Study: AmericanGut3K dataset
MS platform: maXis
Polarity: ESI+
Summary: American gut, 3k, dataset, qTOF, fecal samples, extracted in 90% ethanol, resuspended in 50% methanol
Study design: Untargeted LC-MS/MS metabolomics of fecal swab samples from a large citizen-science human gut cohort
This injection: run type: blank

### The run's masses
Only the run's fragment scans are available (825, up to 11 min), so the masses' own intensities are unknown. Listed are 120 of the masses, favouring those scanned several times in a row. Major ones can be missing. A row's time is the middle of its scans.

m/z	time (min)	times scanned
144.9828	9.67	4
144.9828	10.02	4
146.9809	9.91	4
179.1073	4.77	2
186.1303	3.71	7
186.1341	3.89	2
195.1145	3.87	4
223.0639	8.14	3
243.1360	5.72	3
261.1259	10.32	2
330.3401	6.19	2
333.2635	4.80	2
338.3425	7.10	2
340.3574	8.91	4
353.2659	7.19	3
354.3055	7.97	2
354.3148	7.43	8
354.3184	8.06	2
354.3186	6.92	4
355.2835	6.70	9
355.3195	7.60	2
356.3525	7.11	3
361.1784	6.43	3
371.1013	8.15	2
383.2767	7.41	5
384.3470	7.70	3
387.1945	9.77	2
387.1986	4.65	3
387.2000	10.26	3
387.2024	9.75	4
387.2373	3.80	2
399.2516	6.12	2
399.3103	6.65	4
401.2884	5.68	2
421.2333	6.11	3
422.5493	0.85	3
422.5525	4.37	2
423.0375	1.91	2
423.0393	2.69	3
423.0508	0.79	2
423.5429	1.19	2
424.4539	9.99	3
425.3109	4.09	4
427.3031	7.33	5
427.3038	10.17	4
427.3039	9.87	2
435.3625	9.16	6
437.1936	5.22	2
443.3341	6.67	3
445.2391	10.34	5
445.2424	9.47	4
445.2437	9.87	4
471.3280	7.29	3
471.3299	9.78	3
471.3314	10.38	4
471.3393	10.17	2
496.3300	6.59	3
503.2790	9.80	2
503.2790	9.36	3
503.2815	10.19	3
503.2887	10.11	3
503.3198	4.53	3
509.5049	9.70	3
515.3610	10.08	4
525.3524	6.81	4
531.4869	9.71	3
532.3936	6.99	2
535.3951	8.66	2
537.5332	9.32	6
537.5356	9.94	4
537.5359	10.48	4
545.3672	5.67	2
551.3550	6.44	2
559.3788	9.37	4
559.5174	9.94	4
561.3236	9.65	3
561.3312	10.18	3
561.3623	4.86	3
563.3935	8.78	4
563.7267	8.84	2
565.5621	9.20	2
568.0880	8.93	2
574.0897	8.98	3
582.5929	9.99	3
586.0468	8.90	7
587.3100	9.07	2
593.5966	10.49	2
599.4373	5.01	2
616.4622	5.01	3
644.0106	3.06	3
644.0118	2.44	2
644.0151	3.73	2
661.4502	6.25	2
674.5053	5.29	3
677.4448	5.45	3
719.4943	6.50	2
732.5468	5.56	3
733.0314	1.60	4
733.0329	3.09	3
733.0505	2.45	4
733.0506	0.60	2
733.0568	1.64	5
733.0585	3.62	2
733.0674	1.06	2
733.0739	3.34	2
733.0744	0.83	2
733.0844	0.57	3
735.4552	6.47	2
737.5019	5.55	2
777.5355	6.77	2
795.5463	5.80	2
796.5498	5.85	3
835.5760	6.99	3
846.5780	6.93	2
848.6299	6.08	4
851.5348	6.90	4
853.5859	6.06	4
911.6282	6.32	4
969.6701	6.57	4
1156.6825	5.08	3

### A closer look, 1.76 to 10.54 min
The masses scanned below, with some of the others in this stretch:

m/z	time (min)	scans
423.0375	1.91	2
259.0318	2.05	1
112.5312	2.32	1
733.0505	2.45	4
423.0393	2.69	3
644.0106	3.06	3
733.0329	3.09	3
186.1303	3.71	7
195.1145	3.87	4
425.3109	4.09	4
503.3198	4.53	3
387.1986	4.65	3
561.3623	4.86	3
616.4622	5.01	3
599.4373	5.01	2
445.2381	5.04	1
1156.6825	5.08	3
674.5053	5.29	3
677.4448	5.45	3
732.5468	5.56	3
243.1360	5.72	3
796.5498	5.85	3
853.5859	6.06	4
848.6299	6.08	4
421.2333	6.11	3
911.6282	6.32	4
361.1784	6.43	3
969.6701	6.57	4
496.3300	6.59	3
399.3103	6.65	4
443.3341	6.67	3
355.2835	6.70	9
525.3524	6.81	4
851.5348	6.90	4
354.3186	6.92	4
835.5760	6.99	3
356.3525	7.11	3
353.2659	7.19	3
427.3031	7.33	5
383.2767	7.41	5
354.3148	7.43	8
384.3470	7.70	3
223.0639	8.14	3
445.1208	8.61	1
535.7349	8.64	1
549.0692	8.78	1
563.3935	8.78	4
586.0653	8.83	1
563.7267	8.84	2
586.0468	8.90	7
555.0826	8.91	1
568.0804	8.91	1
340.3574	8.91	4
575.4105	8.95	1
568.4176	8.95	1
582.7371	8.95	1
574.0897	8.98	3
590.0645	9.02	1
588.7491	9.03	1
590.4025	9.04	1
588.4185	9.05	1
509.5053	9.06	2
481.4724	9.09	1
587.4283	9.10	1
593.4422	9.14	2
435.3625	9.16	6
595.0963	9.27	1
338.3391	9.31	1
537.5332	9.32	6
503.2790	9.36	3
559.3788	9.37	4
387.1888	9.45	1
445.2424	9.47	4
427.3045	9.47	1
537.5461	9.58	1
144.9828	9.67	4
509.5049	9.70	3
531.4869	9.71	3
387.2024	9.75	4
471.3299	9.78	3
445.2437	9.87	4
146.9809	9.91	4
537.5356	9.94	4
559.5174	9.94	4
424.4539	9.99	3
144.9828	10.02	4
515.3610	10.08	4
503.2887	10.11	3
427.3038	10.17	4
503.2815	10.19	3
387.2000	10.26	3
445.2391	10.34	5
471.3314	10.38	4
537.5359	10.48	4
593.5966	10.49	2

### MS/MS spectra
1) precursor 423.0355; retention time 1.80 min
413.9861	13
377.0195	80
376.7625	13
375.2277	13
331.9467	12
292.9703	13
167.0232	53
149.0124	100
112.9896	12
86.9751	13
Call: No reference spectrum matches. Ranked ion formulas (unconfirmed): C13H17N2O10P2+, score 0.24.

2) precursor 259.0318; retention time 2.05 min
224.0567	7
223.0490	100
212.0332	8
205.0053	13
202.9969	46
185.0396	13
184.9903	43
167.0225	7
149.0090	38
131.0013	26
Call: Likely metal adduct ion.

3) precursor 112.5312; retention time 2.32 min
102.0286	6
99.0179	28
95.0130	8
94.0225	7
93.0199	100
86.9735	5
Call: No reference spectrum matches. No formula scored well.

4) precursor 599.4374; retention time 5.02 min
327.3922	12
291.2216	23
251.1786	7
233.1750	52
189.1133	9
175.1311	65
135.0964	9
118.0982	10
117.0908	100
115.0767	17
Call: [M+H]+ of C30H62O11; probably PPG (10), CC(O)COC(C)COC(C)COC(C)COC(C)COC(C)COC(C)COC(C)COC(C)COC(C)CO or a near isomer. This scan alone may not settle the call.
Candidates for C30H62O11 [M+H]+, with the chance of each:
- PPG (10), CC(O)COC(C)COC(C)COC(C)COC(C)COC(C)COC(C)COC(C)COC(C)COC(C)CO (42%)
- CC(O)COC(C)COC(C)COC(C)COC(C)COCC(C)OCC(C)OCC(C)OCC(C)OCC(C)O (14%)
- other (44%)
Fragment ions:
- 251.1786 = C19H23+
- 233.1750 = C12H25O4+
- 117.0908 = C6H13O2+

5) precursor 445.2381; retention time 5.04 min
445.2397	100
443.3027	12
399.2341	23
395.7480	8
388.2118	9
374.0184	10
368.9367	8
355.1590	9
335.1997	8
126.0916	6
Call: Ion formula probably C20H38NaO9+. This scan alone may not settle the call.

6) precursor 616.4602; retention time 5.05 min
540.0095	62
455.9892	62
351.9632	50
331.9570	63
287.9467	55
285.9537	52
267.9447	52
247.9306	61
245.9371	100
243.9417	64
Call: Ion formula probably C30H66NO11+. This scan alone may not settle the call. Much of the strong signal is not assigned to this ion.

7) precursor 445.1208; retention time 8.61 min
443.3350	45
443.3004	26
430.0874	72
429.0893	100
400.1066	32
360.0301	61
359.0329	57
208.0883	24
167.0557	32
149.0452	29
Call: Ion formula probably C20H26KN2O5S+. This scan alone may not settle the call.

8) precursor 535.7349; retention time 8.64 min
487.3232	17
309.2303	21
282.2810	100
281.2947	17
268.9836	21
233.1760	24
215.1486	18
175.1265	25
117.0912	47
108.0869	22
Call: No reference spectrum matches. No formula scored well. Small ions: 117.0912 C6H13O2+.

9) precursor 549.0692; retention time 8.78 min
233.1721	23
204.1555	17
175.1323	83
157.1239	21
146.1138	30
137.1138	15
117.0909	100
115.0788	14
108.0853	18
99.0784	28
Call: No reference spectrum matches. No formula scored well.

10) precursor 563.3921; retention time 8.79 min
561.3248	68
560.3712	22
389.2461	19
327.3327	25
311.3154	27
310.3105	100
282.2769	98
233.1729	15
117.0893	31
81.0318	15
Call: Ion formula probably C33H55O7+. This scan alone may not settle the call. Much of the strong signal is not assigned to this ion.

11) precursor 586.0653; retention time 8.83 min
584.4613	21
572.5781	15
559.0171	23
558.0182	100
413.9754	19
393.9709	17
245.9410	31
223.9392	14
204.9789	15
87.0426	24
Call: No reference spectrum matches. No formula scored well.

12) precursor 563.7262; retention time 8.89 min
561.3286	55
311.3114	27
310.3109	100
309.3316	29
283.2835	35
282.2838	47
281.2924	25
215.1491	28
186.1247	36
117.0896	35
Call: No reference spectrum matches. No formula scored well.

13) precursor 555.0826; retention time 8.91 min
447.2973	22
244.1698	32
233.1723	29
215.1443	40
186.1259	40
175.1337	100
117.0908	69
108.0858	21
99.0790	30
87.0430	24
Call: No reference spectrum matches. No formula scored well. Small ions: 87.0430 C4H7O2+.

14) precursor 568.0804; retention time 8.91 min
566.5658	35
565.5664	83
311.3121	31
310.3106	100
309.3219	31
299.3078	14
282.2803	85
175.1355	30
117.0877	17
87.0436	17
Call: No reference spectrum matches. No formula scored well. Small ions: 87.0436 C4H7O2+.

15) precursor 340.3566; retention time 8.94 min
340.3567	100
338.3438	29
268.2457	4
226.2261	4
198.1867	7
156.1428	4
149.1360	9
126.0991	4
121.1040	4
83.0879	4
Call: Ion formula probably C22H46NO+.

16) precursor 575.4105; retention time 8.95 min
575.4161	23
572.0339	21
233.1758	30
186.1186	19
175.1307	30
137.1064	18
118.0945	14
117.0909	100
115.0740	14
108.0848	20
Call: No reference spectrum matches. No formula scored well. Small ions: 137.1064 C8H13N2+.

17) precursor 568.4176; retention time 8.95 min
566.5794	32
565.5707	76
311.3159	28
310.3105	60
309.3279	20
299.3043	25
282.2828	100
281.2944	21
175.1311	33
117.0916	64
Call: Ion formula probably C32H58NO7+. This scan alone may not settle the call. Much of the strong signal is not assigned to this ion.

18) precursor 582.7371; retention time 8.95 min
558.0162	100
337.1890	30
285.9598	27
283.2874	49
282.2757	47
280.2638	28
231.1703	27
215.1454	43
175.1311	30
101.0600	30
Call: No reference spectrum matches. No formula scored well. Small ions: 101.0600 C5H9O2+.

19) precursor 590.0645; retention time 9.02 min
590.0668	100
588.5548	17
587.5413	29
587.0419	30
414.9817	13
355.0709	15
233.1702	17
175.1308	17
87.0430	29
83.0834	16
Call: Likely inorganic or metal-containing ion. This scan alone may not settle the call.

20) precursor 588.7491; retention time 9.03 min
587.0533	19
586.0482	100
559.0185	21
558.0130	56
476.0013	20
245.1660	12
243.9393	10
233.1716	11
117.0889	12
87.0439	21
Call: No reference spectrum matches. No formula scored well. Small ions: 87.0439 C4H7O2+.

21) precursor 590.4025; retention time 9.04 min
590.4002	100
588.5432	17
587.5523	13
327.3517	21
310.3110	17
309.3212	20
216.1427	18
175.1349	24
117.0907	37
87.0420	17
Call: Ion formula probably C32H57NNaO7+. This ion alone may not settle the call.

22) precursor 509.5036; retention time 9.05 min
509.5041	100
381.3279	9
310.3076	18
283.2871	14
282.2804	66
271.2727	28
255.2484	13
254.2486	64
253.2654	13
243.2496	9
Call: Ion formula probably C32H65N2O2+.

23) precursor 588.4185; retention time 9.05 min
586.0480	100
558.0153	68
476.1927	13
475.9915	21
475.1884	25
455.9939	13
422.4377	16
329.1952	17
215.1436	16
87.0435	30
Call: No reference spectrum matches. No formula scored well. Small ions: 87.0435 C4H7O2+.

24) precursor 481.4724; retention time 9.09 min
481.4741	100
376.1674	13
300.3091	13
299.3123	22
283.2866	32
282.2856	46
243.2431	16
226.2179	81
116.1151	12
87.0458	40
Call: Ion formula C30H61N2O2+; adduct and structure open. This scan alone may not settle the call.

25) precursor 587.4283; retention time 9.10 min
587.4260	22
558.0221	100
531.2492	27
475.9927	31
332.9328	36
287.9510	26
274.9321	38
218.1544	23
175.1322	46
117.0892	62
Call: Ion formula probably C36H59O6+. This scan alone may not settle the call. Much of the strong signal is not assigned to this ion.

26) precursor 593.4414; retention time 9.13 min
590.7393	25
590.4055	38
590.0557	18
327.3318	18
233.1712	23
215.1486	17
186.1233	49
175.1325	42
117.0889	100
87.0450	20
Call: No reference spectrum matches. No formula scored well.

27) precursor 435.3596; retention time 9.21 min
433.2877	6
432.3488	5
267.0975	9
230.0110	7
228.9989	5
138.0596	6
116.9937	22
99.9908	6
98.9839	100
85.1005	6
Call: [M+H]+ of C24H51O4P; a weak lead is Tris(2-ethylhexyl)phosphate, CCCCC(CC)COP(=O)(OCC(CC)CCCC)OCC(CC)CCCC or something close to it. Class: Organic phosphoric acids and derivatives. This scan alone may not settle the call.
Candidates for C24H51O4P [M+H]+, with the chance of each:
- Tris(2-ethylhexyl)phosphate, CCCCC(CC)COP(=O)(OCC(CC)CCCC)OCC(CC)CCCC (31%)
- didodecyl hydrogen phosphate, CCCCCCCCCCCCOP(=O)(O)OCCCCCCCCCCCC (7%)
- trioctyl phosphate, CCCCCCCCOP(=O)(OCCCCCCCC)OCCCCCCCC (4%)
- tetracosyl dihydrogen phosphate, CCCCCCCCCCCCCCCCCCCCCCCCOP(=O)(O)O (4%)
- other (54%)
Fragment ions:
- 98.9839 = H4O4P+
- 85.1005 = C6H13+

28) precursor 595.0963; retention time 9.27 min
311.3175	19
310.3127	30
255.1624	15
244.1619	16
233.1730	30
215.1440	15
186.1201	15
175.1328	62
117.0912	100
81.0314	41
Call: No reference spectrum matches. No formula scored well. Small ions: 117.0912 C6H13O2+.

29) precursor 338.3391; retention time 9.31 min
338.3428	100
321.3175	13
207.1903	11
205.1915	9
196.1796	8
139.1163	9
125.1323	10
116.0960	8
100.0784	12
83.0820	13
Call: Ion formula probably C22H44NO+. This scan alone may not settle the call.

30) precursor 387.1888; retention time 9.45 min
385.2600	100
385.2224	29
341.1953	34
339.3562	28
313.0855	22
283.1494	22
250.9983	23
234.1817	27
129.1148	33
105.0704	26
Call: Ion formula probably C21H27N2O5+. This scan alone may not settle the call.

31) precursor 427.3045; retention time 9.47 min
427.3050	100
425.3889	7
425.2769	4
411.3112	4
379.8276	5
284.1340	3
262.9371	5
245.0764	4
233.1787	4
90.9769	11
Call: Ion formula probably C22H44NaO6+. This scan alone may not settle the call.

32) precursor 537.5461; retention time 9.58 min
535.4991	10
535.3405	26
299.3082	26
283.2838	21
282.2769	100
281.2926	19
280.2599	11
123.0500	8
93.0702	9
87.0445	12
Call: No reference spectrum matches. No formula scored well. Small ions: 93.0702 C7H9+, 87.0445 C4H7O2+.

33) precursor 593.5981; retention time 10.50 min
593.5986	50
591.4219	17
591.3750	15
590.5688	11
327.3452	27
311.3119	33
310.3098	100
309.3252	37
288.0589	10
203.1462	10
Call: Ion formula probably C38H77N2O2+. Class: Fatty Acyls.
Candidates for C38H76N2O2 [M+H]+, with the chance of each:
- CCCCCCCCCCCCCCCCCC(=O)NCCNC(=O)CCCCCCCCCCCCCCCCC (48%)
- other (52%)
Fragment ions:
- 593.5986 = precursor
- 310.3098 = C20H40NO+
- 309.3252 = C20H41N2+

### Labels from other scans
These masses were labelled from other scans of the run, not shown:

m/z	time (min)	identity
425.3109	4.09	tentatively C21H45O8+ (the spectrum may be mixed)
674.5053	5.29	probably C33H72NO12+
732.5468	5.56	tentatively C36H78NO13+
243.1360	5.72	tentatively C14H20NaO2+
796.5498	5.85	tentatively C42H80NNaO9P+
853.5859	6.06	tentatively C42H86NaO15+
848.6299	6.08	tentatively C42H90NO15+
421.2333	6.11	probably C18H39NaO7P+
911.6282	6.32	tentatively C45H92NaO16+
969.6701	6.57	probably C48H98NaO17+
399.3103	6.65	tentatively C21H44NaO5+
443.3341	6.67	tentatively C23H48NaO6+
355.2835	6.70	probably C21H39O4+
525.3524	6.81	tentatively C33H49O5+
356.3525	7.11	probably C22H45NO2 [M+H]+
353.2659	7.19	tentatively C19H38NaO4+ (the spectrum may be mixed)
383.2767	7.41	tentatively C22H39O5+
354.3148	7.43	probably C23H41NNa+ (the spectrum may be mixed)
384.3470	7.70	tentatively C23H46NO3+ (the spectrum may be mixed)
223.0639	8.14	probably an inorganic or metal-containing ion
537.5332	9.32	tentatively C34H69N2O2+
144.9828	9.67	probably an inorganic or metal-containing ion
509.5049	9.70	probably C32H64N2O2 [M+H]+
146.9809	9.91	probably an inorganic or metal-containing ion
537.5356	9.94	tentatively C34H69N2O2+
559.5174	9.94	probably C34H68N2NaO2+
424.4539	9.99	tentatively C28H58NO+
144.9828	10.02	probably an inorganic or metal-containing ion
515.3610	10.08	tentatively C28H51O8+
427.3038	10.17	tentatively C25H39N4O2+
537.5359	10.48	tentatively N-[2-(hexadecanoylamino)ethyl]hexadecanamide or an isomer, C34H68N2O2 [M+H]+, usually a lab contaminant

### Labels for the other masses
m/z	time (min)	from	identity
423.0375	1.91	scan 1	unassigned
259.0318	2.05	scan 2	probably a metal adduct ion
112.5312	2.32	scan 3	unassigned
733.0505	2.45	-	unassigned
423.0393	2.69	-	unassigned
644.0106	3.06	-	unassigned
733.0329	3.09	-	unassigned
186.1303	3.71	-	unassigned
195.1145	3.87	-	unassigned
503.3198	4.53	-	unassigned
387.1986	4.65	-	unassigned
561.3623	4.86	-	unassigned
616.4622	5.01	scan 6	tentatively C30H66NO11+ (the spectrum may be mixed)
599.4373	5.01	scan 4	likely PPG (10) or an isomer, C30H62O11 [M+H]+, usually a lab contaminant
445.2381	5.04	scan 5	tentatively C20H38NaO9+
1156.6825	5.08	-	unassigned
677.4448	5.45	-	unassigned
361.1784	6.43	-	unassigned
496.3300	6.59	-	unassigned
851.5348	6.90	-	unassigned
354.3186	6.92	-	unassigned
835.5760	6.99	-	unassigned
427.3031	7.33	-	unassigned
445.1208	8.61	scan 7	tentatively C20H26KN2O5S+
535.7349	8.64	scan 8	unassigned
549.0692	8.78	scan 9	unassigned
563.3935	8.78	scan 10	tentatively C33H55O7+ (the spectrum may be mixed)
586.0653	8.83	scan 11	unassigned
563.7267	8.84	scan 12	unassigned
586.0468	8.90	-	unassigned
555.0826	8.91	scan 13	unassigned
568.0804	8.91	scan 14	unassigned
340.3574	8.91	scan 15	tentatively C22H46NO+
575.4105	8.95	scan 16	unassigned
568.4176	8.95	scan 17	tentatively C32H58NO7+ (the spectrum may be mixed)
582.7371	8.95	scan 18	unassigned
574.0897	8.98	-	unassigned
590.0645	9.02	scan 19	probably an inorganic or metal-containing ion
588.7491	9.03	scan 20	unassigned
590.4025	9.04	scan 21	tentatively C32H57NNaO7+
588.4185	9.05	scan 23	unassigned
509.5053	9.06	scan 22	tentatively C32H65N2O2+
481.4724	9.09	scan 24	probably C30H61N2O2+
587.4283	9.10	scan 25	tentatively C36H59O6+ (the spectrum may be mixed)
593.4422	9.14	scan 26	unassigned
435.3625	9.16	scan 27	tentatively Tris(2-ethylhexyl)phosphate or an isomer, C24H51O4P [M+H]+, usually a lab contaminant
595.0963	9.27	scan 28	unassigned
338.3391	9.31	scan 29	tentatively C22H44NO+
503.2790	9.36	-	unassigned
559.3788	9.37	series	likely a PEG-type polymer or detergent, in a series 44.026 Da apart in neutral mass
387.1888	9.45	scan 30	tentatively C21H27N2O5+
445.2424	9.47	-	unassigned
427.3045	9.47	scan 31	tentatively C22H44NaO6+, in a PEG-type series, so probably a contaminant
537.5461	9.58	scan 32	unassigned
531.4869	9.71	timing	probably [M+Na]+ of the molecule that gives 509.5049 (C32H64N2O2)
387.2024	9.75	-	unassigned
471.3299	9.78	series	likely a PEG-type polymer or detergent, in a series 44.026 Da apart in neutral mass
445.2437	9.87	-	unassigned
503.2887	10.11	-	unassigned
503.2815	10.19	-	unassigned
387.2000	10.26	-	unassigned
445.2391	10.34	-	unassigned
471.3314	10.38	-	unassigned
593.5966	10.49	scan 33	tentatively C38H77N2O2+

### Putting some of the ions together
- At 9.70 min, 2 masses probably come from one molecule, C32H64N2O2: 509.5049 [M+H]+ and 531.4869 [M+Na]+.